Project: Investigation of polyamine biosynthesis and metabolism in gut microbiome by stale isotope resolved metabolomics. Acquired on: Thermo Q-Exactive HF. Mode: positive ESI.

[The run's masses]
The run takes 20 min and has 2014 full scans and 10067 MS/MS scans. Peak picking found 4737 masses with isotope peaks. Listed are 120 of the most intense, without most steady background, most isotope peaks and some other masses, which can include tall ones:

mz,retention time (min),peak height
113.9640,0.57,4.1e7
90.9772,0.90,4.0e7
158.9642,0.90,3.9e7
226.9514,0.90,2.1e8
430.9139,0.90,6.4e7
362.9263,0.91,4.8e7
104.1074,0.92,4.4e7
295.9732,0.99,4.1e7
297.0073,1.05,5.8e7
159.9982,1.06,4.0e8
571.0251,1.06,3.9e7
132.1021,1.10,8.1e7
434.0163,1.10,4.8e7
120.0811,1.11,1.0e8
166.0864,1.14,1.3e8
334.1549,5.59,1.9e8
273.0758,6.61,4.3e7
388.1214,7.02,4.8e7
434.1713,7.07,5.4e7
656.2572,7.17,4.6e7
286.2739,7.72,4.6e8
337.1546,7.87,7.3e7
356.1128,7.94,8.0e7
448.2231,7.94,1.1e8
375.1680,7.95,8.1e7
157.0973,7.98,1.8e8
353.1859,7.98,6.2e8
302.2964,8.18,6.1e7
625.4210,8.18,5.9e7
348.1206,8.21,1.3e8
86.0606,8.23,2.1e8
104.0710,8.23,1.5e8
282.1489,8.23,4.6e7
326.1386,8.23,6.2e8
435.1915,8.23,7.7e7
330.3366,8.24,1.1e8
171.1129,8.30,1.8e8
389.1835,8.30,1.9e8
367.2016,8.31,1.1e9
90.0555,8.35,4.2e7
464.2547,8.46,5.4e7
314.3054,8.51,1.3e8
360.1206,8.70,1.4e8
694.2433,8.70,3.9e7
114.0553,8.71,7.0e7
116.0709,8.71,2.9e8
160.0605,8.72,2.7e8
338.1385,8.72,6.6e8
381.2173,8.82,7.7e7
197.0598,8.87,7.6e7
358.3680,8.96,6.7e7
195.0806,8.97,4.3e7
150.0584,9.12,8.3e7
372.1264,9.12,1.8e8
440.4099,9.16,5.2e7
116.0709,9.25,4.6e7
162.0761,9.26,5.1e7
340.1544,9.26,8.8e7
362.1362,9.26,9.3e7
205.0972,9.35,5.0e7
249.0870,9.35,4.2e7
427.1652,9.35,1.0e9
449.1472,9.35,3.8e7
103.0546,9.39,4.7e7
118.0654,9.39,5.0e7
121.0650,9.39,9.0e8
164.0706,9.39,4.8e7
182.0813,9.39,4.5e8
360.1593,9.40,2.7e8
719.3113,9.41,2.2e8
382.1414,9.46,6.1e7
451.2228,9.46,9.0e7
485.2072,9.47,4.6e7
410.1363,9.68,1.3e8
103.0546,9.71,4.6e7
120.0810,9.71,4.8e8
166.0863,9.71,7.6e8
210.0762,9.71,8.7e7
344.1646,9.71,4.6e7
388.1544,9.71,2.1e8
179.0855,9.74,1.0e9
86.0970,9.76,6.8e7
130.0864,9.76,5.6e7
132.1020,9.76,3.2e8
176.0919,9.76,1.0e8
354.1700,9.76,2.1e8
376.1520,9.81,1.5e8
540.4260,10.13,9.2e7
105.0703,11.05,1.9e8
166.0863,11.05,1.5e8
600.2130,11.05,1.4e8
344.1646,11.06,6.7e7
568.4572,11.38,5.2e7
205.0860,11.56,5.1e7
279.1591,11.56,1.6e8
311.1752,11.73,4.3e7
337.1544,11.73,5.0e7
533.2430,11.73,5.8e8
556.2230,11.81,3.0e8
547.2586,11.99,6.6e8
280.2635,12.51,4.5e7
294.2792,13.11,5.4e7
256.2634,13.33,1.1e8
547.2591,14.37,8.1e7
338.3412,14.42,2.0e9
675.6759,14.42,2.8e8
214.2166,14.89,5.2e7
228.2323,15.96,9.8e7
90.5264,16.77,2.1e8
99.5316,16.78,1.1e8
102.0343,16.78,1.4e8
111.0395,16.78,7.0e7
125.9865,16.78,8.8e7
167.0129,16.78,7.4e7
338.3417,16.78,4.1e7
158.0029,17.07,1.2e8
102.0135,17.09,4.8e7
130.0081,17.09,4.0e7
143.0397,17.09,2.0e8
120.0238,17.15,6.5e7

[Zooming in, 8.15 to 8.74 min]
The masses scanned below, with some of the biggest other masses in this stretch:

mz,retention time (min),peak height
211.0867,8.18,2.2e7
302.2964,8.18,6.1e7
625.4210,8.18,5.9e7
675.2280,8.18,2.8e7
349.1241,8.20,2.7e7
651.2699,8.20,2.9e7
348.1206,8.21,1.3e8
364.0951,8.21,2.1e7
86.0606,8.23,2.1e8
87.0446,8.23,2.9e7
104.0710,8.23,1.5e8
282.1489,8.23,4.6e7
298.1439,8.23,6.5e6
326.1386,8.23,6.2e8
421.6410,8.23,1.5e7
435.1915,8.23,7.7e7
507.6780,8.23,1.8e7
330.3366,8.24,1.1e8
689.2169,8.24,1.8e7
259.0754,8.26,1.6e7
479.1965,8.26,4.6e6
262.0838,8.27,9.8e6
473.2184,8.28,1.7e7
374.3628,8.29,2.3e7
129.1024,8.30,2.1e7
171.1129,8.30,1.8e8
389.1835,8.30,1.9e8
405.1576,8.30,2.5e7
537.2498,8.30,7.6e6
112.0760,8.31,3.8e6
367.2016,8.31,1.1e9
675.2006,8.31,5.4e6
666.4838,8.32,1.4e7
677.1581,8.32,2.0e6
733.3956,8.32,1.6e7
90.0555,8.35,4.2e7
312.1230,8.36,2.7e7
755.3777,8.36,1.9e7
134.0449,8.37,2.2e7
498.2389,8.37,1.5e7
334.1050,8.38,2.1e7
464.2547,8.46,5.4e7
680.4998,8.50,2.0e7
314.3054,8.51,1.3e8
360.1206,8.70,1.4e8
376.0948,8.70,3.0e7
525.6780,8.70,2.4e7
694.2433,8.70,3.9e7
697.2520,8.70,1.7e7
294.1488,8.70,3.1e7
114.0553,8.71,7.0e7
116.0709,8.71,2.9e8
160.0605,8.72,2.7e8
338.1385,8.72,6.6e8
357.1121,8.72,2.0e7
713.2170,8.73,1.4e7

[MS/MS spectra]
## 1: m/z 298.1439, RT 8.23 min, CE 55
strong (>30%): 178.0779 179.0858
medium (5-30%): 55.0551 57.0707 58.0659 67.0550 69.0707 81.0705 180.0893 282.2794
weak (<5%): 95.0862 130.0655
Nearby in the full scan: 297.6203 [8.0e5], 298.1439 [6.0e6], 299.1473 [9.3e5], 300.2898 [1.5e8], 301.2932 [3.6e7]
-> Ion formula C18H20NO3+; adduct and structure open.
Peak formulas, by exact mass: 55.0551 C4H7+; 57.0707 C4H9+; 58.0659 C3H8N+; 67.0550 C5H7+; 69.0707 C5H9+; 81.0705 C6H9+; 95.0862 C7H11+; 130.0655 C9H8N+; 178.0779 C14H10+•; 179.0858 C14H11+
Chance of each structure: 9H-fluoren-9-ylmethyl N-(1-hydroxypropan-2-yl)carbamate, CC(CO)NC(=O)OCC1c2ccccc2-c2ccccc21 as [M+H]+ (0.13); 9H-fluoren-9-ylmethyl prop-2-enyl carbonate, C=CCOC(=O)OCC1c2ccccc2-c2ccccc21 as [M+NH4]+ (0.08); none of these (0.79)

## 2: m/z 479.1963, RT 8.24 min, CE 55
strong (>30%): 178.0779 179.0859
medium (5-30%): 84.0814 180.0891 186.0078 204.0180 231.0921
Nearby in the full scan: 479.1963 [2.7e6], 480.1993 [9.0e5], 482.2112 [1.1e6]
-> Ion formula probably C30H27N2O4+.
Peak formulas, by exact mass: 84.0814 C5H10N+; 178.0779 C14H10+•; 179.0859 C14H11+; 231.0921 C16H11N2+

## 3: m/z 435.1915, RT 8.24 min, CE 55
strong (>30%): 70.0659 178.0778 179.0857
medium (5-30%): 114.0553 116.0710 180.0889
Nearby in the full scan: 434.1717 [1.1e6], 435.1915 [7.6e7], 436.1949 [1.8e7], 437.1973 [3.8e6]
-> Ion formula C25H27N2O5+; adduct and structure open.
Peak formulas, by exact mass: 70.0659 C4H8N+; 114.0553 C5H8NO2+; 116.0710 C5H10NO2+; 178.0778 C14H10+•; 179.0857 C14H11+

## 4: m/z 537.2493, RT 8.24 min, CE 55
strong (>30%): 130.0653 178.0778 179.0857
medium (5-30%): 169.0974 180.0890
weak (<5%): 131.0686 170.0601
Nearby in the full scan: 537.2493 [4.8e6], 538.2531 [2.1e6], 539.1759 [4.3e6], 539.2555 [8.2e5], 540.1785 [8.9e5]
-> Fragments with one fitting formula: 130.0653 C9H8N+. Possible markers: 130.0653 (indole methylene).

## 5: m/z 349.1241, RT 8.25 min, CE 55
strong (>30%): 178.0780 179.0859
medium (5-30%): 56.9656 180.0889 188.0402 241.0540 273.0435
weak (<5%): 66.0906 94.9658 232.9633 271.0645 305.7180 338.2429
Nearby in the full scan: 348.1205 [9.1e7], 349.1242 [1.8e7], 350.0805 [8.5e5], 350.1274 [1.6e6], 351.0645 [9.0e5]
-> Likely formula C19H19NO4 ([M+Na]+, ion C19H19NNaO4+). What was isolated is the M+1 isotope of that ion.

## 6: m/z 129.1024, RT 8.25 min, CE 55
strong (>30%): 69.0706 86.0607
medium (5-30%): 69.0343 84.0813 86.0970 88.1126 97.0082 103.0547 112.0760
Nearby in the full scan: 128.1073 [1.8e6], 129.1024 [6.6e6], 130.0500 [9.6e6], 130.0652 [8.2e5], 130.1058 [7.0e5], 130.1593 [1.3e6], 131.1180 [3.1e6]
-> Ion formula C6H13N2O+; adduct and structure open.
Peak formulas, by exact mass: 69.0343 C4H5O+; 69.0706 C5H9+; 84.0813 C5H10N+; 86.0607 C4H8NO+; 86.0970 C5H12N+; 112.0760 C6H10NO+

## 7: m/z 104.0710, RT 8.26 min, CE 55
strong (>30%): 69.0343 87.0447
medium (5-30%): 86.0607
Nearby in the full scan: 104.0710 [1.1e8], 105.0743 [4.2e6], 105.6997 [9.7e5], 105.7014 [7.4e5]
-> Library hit: gamma-Aminobutyric acid; C4H9NO2; [M+H]+; OC(=O)CCCN. Ambiguous: 3-aminoisobutanoic acid (CC(CN)C(=O)O) fits too.
Peak formulas, by exact mass: 69.0343 C4H5O+; 86.0607 C4H8NO+; 87.0447 C4H7O2+

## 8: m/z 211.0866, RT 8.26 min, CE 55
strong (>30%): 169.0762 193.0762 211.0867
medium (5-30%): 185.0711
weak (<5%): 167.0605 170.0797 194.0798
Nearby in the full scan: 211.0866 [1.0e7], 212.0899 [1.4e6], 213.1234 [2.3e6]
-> 1-acetyl beta carboline, CC(=O)c1nccc2c1[nH]c1ccccc12; C13H10N2O, [M+H]+. No standard was run.
Peak formulas, by exact mass: 167.0605 C11H7N2+; 169.0762 C11H9N2+; 185.0711 C11H9N2O+; 193.0762 C13H9N2+; 211.0867 C13H11N2O+ precursor
Chance of each structure for C13H10N2O [M+H]+: 1-acetyl beta carboline, CC(=O)c1nccc2c1[nH]c1ccccc12 (0.93); none of these (0.07)

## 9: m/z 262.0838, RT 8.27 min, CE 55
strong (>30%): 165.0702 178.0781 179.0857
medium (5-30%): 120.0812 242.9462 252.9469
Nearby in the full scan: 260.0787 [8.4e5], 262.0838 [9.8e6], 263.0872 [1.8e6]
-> Likely formula C15H13NO2 ([M+Na]+, ion C15H13NNaO2+). Another ion of the same compound would help confirm this.
Peak formulas, by exact mass: 120.0812 C8H10N+; 165.0702 C13H9+; 178.0781 C14H10+•; 179.0857 C14H11+

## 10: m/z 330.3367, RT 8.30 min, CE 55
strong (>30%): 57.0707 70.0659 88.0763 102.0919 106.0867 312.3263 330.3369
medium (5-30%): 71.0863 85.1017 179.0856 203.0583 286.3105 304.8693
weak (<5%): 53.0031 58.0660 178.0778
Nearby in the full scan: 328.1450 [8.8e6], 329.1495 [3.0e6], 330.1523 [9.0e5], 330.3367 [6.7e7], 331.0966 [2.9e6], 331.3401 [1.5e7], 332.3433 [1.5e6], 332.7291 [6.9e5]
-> Ion formula C20H44NO2+; adduct and structure open.
Peak formulas, by exact mass: 57.0707 C4H9+; 71.0863 C5H11+; 85.1017 C6H13+; 330.3369 C20H44NO2+ precursor

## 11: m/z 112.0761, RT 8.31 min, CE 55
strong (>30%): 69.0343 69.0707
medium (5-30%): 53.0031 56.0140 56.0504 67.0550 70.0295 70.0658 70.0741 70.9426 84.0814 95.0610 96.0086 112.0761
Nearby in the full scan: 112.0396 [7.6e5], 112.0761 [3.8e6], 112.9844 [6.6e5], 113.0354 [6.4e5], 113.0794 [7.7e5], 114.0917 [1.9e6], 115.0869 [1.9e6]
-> Comes out with scan 6, whose fragments include this mass, so it may be a piece formed before the scan. From this scan alone: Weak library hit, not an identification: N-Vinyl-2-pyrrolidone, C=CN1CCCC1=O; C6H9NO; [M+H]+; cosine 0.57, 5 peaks. Losses from the precursor: C3H6 to 70.0295, HNCO to 69.0707, C3H9N to 53.0031. Fragments with one fitting formula: 84.0814 C5H10N+, 70.0658 C4H8N+, 70.0295 C3H4NO+, 69.0707 C5H9+, 69.0343 C4H5O+, 67.0550 C5H7+.

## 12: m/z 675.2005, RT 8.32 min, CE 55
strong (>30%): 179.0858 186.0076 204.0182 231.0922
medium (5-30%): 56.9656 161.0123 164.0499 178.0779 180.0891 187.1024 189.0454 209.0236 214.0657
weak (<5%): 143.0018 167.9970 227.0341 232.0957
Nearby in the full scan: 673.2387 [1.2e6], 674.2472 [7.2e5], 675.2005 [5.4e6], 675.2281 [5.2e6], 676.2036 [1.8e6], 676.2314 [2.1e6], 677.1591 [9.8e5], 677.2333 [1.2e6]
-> Not annotated.

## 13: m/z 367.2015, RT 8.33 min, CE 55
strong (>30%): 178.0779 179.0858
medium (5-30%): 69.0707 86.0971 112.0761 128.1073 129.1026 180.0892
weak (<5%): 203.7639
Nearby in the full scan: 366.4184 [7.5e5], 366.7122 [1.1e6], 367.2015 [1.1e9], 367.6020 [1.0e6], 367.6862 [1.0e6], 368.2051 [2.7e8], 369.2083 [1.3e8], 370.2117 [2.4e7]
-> Likely formula C22H26N2O3 ([M+H]+, ion C22H27N2O3+). Likely class: Fluorenes.
Peak formulas, by exact mass: 69.0707 C5H9+; 86.0971 C5H12N+; 112.0761 C6H10NO+; 128.1073 C7H14NO+; 129.1026 C6H13N2O+; 178.0779 C14H10+•; 179.0858 C14H11+
Chance of each structure for C22H26N2O3 [M+H]+: CC(=O)NCCCCCNC(=O)OCC1c2ccccc2-c2ccccc21 (in silico) (0.22); none of these (0.78)

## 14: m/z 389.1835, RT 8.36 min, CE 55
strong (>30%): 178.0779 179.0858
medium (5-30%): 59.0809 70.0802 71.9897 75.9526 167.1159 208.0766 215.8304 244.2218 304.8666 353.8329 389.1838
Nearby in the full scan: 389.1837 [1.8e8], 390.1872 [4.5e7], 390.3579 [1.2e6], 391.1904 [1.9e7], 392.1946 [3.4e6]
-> Comes out with scan 13, and the two masses fit one molecule, C22H26N2O3, as [M+H]+ there and [M+Na]+ here. That would make the ion C22H26N2NaO3+.
Peak formulas, by exact mass: 167.1159 C7H16N2NaO+; 178.0779 C14H10+•; 179.0858 C14H11+; 208.0766 C14H10NO+; 389.1838 C22H26N2NaO3+ precursor

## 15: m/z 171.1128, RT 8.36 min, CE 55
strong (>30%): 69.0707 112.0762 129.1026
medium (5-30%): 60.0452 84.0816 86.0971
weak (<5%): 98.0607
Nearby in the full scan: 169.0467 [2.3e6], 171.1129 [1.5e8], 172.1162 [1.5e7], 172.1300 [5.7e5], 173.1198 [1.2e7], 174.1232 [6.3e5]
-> Ion formula C8H15N2O2+; adduct and structure open.
Peak formulas, by exact mass: 60.0452 C2H6NO+; 69.0707 C5H9+; 84.0816 C5H10N+; 86.0971 C5H12N+; 98.0607 C5H8NO+; 112.0762 C6H10NO+; 129.1026 C6H13N2O+

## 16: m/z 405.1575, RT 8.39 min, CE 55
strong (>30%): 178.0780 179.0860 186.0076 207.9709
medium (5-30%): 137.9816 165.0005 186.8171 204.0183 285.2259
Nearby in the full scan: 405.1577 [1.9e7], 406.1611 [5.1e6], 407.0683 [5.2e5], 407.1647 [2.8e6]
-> Comes out with scan 13, and the two masses fit one molecule, C22H26N2O3, as [M+H]+ there and [M+K]+ here. So this ion is probably C22H26KN2O3+.
Peak formulas, by exact mass: 178.0780 C14H10+•; 179.0860 C14H11+

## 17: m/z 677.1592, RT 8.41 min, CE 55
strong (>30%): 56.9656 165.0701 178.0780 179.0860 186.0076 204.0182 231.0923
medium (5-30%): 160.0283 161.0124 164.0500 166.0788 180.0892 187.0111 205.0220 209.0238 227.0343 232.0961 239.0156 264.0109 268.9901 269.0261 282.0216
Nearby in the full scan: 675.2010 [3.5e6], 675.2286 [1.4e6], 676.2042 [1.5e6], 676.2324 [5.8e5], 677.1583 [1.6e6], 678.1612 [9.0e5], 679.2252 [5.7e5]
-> Formula C26H25FN8O13 ([M+H]+), rings plus double bonds: 18. No structure assigned.
Peak formulas, by exact mass: 165.0701 C13H9+; 166.0788 C8H9FN3+; 178.0780 C9H9FN3+; 179.0860 C14H11+; 231.0923 C16H11N2+

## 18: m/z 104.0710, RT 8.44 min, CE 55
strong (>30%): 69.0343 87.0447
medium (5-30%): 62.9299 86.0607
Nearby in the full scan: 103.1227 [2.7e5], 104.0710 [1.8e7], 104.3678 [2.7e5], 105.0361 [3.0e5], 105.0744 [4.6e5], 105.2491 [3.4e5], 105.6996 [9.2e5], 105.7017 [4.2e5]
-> C4H9NO2, seen as [M+H]+. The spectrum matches gamma-Aminobutyric acid, NCCCC(=O)O (MSI level 2). Alternative with the same formula: 3-aminoisobutanoic acid (CC(CN)C(=O)O).
Peak formulas, by exact mass: 69.0343 C4H5O+; 86.0607 C4H8NO+; 87.0447 C4H7O2+

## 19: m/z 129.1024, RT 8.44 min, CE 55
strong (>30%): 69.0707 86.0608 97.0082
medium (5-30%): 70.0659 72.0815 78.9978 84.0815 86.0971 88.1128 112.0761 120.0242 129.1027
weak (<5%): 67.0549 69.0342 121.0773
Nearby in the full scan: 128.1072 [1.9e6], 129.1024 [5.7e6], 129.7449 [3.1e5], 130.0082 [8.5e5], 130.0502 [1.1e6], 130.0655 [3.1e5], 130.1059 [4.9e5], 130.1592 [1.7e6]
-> Elutes with scan 13, whose fragments include this mass, so it may be a piece formed before the scan. From this scan alone: Ion formula C6H13N2O+; adduct and structure open. Possibly formed in the source.
Peak formulas, by exact mass: 67.0549 C5H7+; 69.0342 C4H5O+; 69.0707 C5H9+; 70.0659 C4H8N+; 72.0815 C4H10N+; 84.0815 C5H10N+; 86.0608 C4H8NO+; 86.0971 C5H12N+; 112.0761 C6H10NO+; 129.1027 C6H13N2O+ precursor

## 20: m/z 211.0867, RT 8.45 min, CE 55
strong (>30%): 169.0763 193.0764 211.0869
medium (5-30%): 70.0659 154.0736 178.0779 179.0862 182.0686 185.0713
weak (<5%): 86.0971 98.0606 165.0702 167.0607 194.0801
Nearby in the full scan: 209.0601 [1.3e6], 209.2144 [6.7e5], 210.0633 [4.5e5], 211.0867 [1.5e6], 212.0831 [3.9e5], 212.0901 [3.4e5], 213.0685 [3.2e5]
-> Formula C13H10N2O, ion [M+H]+. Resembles 1-acetyl beta carboline (CC(=O)c1nccc2c1[nH]c1ccccc12) but not peak for peak; possibly an isomer.
Peak formulas, by exact mass: 167.0607 C11H7N2+; 169.0763 C11H9N2+; 185.0713 C11H9N2O+; 193.0764 C13H9N2+; 211.0869 C13H11N2O+ precursor

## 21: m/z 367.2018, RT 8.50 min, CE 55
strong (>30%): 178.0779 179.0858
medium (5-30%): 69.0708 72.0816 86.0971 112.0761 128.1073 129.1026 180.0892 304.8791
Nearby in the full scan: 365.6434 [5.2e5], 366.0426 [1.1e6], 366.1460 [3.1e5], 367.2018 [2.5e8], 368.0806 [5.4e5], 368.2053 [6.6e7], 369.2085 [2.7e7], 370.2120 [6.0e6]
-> Likely formula C22H26N2O3 ([M+H]+, ion C22H27N2O3+). Likely class: Fluorenes.
Peak formulas, by exact mass: 69.0708 C5H9+; 72.0816 C4H10N+; 86.0971 C5H12N+; 112.0761 C6H10NO+; 128.1073 C7H14NO+; 129.1026 C6H13N2O+; 178.0779 C14H10+•; 179.0858 C14H11+
Chance of each structure for C22H26N2O3 [M+H]+: CC(=O)NCCCCCNC(=O)OCC1c2ccccc2-c2ccccc21 (in silico) (0.22); none of these (0.78)

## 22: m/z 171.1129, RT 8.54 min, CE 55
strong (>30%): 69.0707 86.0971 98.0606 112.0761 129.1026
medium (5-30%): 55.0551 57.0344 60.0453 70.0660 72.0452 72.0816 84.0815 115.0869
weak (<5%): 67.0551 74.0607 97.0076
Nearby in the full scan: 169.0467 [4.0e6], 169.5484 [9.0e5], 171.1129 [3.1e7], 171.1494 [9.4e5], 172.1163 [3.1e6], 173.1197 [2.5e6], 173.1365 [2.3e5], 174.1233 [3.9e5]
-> Likely formula C8H14N2O2 ([M+H]+, ion C8H15N2O2+).
Peak formulas, by exact mass: 55.0551 C4H7+; 57.0344 C3H5O+; 60.0453 C2H6NO+; 67.0551 C5H7+; 69.0707 C5H9+; 70.0660 C4H8N+; 72.0452 C3H6NO+; 72.0816 C4H10N+; 74.0607 C3H8NO+; 84.0815 C5H10N+; 86.0971 C5H12N+; 98.0606 C5H8NO+; 112.0761 C6H10NO+; 115.0869 C5H11N2O+; 129.1026 C6H13N2O+

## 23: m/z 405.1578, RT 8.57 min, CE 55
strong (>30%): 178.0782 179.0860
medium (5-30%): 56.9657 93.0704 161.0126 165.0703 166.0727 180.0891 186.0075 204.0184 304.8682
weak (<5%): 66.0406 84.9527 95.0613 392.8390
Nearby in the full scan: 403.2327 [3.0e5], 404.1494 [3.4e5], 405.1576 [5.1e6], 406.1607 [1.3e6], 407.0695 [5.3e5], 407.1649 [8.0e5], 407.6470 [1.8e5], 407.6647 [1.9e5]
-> This mass peaks at the same time as that of scan 13, and together they fit one molecule, C22H26N2O3, as [M+H]+ there and [M+K]+ here. So this ion is probably C22H26KN2O3+.
Peak formulas, by exact mass: 93.0704 C7H9+; 95.0613 C5H7N2+; 161.0126 C6H6KN2O+; 165.0703 C13H9+; 178.0782 C14H10+•; 179.0860 C14H11+; 204.0184 C9H9KO3+•

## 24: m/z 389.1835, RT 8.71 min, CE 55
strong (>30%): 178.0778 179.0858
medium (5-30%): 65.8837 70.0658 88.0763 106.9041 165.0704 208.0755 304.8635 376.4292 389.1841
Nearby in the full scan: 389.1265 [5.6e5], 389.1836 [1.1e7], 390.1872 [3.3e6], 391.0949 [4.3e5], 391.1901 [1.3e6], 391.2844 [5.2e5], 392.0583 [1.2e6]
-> This mass peaks at the same time as that of scan 13, and the two masses fit one molecule, C22H26N2O3, as [M+H]+ there and [M+Na]+ here. That would make the ion C22H26N2NaO3+.
Peak formulas, by exact mass: 70.0658 C4H8N+; 88.0763 C4H10NO+; 165.0704 C13H9+; 178.0778 C14H10+•; 179.0858 C14H11+; 389.1841 C22H26N2NaO3+ precursor

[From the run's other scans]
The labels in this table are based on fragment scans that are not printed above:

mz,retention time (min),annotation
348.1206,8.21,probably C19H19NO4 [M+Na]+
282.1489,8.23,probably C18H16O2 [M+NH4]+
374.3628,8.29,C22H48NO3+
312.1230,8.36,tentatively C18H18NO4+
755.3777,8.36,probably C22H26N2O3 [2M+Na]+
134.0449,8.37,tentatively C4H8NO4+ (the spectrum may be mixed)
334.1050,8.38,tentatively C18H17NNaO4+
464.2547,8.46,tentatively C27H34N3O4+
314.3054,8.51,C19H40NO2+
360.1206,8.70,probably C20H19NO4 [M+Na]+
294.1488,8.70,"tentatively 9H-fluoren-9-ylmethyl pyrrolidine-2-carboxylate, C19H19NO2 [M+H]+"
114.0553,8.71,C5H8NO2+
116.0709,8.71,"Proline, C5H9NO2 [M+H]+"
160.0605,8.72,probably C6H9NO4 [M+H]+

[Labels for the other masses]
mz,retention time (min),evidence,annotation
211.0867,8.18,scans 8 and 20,"1-acetyl beta carboline, C13H10N2O [M+H]+"
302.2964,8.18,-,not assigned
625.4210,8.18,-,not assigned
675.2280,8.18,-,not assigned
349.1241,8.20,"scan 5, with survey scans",probably an isotope peak of 348.1206
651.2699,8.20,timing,probably [2M+H]+ of the molecule that gives 348.1206 (C19H19NO4)
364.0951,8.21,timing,probably [M+K]+ of the molecule that gives 348.1206 (C19H19NO4)
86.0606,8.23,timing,probably [M+H-H2O]+ of the molecule that gives 104.0710 (putatively gamma-Aminobutyric acid or an isomer)
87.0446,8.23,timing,probably [M+H-NH3]+ of the molecule that gives 104.0710 (putatively gamma-Aminobutyric acid or an isomer)
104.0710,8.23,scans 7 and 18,"putatively gamma-Aminobutyric acid or an isomer, C4H9NO2 [M+H]+"
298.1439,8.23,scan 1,C18H20NO3+
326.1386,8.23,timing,probably [M+H]+ of the molecule that gives 348.1206 (C19H19NO4)
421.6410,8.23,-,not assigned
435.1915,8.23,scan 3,C25H27N2O5+
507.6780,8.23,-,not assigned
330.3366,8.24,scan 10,C20H44NO2+
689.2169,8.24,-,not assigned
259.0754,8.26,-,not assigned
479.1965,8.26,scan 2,tentatively C30H27N2O4+
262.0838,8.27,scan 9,probably C15H13NO2 [M+Na]+
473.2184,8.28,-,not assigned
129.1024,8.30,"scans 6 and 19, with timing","C6H13N2O+, probably an in-source fragment of the molecule that gives 367.2016 (C22H26N2O3)"
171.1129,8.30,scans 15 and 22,probably C8H14N2O2 [M+H]+
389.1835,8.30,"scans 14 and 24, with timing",probably [M+Na]+ of the molecule that gives 367.2016 (C22H26N2O3)
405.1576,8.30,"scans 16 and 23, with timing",probably [M+K]+ of the molecule that gives 367.2016 (C22H26N2O3)
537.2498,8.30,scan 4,not assigned
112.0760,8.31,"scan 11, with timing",probably an in-source fragment of the molecule that gives 367.2016 (C22H26N2O3)
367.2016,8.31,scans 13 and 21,probably C22H26N2O3 [M+H]+
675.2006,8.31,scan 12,not assigned
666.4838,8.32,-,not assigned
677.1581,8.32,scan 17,probably C26H25FN8O13 [M+H]+
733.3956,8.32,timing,probably [2M+H]+ of the molecule that gives 367.2016 (C22H26N2O3)
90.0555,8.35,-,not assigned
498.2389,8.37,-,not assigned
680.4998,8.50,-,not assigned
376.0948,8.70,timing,probably [M+K]+ of the molecule that gives 360.1206 (C20H19NO4)
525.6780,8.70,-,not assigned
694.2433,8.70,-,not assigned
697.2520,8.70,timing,probably [2M+Na]+ of the molecule that gives 360.1206 (C20H19NO4)
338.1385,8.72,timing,probably [M+H]+ of the molecule that gives 360.1206 (C20H19NO4)
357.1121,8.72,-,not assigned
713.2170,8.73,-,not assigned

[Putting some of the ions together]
- At 8.21 min, 4 masses probably come from one molecule, C19H19NO4: 348.1206 [M+Na]+, 326.1386 [M+H]+, 364.0951 [M+K]+ and 651.2699 [2M+H]+.
- At 8.23 min, 3 masses probably come from one molecule, putatively gamma-Aminobutyric acid or an isomer (C4H9NO2): 104.0710 [M+H]+, 86.0606 [M+H-H2O]+ and 87.0446 [M+H-NH3]+.
- At 8.31 min, 6 masses probably come from one molecule, C22H26N2O3: 367.2016 [M+H]+, 389.1835 [M+Na]+, 405.1576 [M+K]+, 733.3956 [2M+H]+, 112.0760 fragment and 129.1024 fragment.
- At 8.70 min, 4 masses probably come from one molecule, C20H19NO4: 360.1206 [M+Na]+, 338.1385 [M+H]+, 376.0948 [M+K]+ and 697.2520 [2M+Na]+.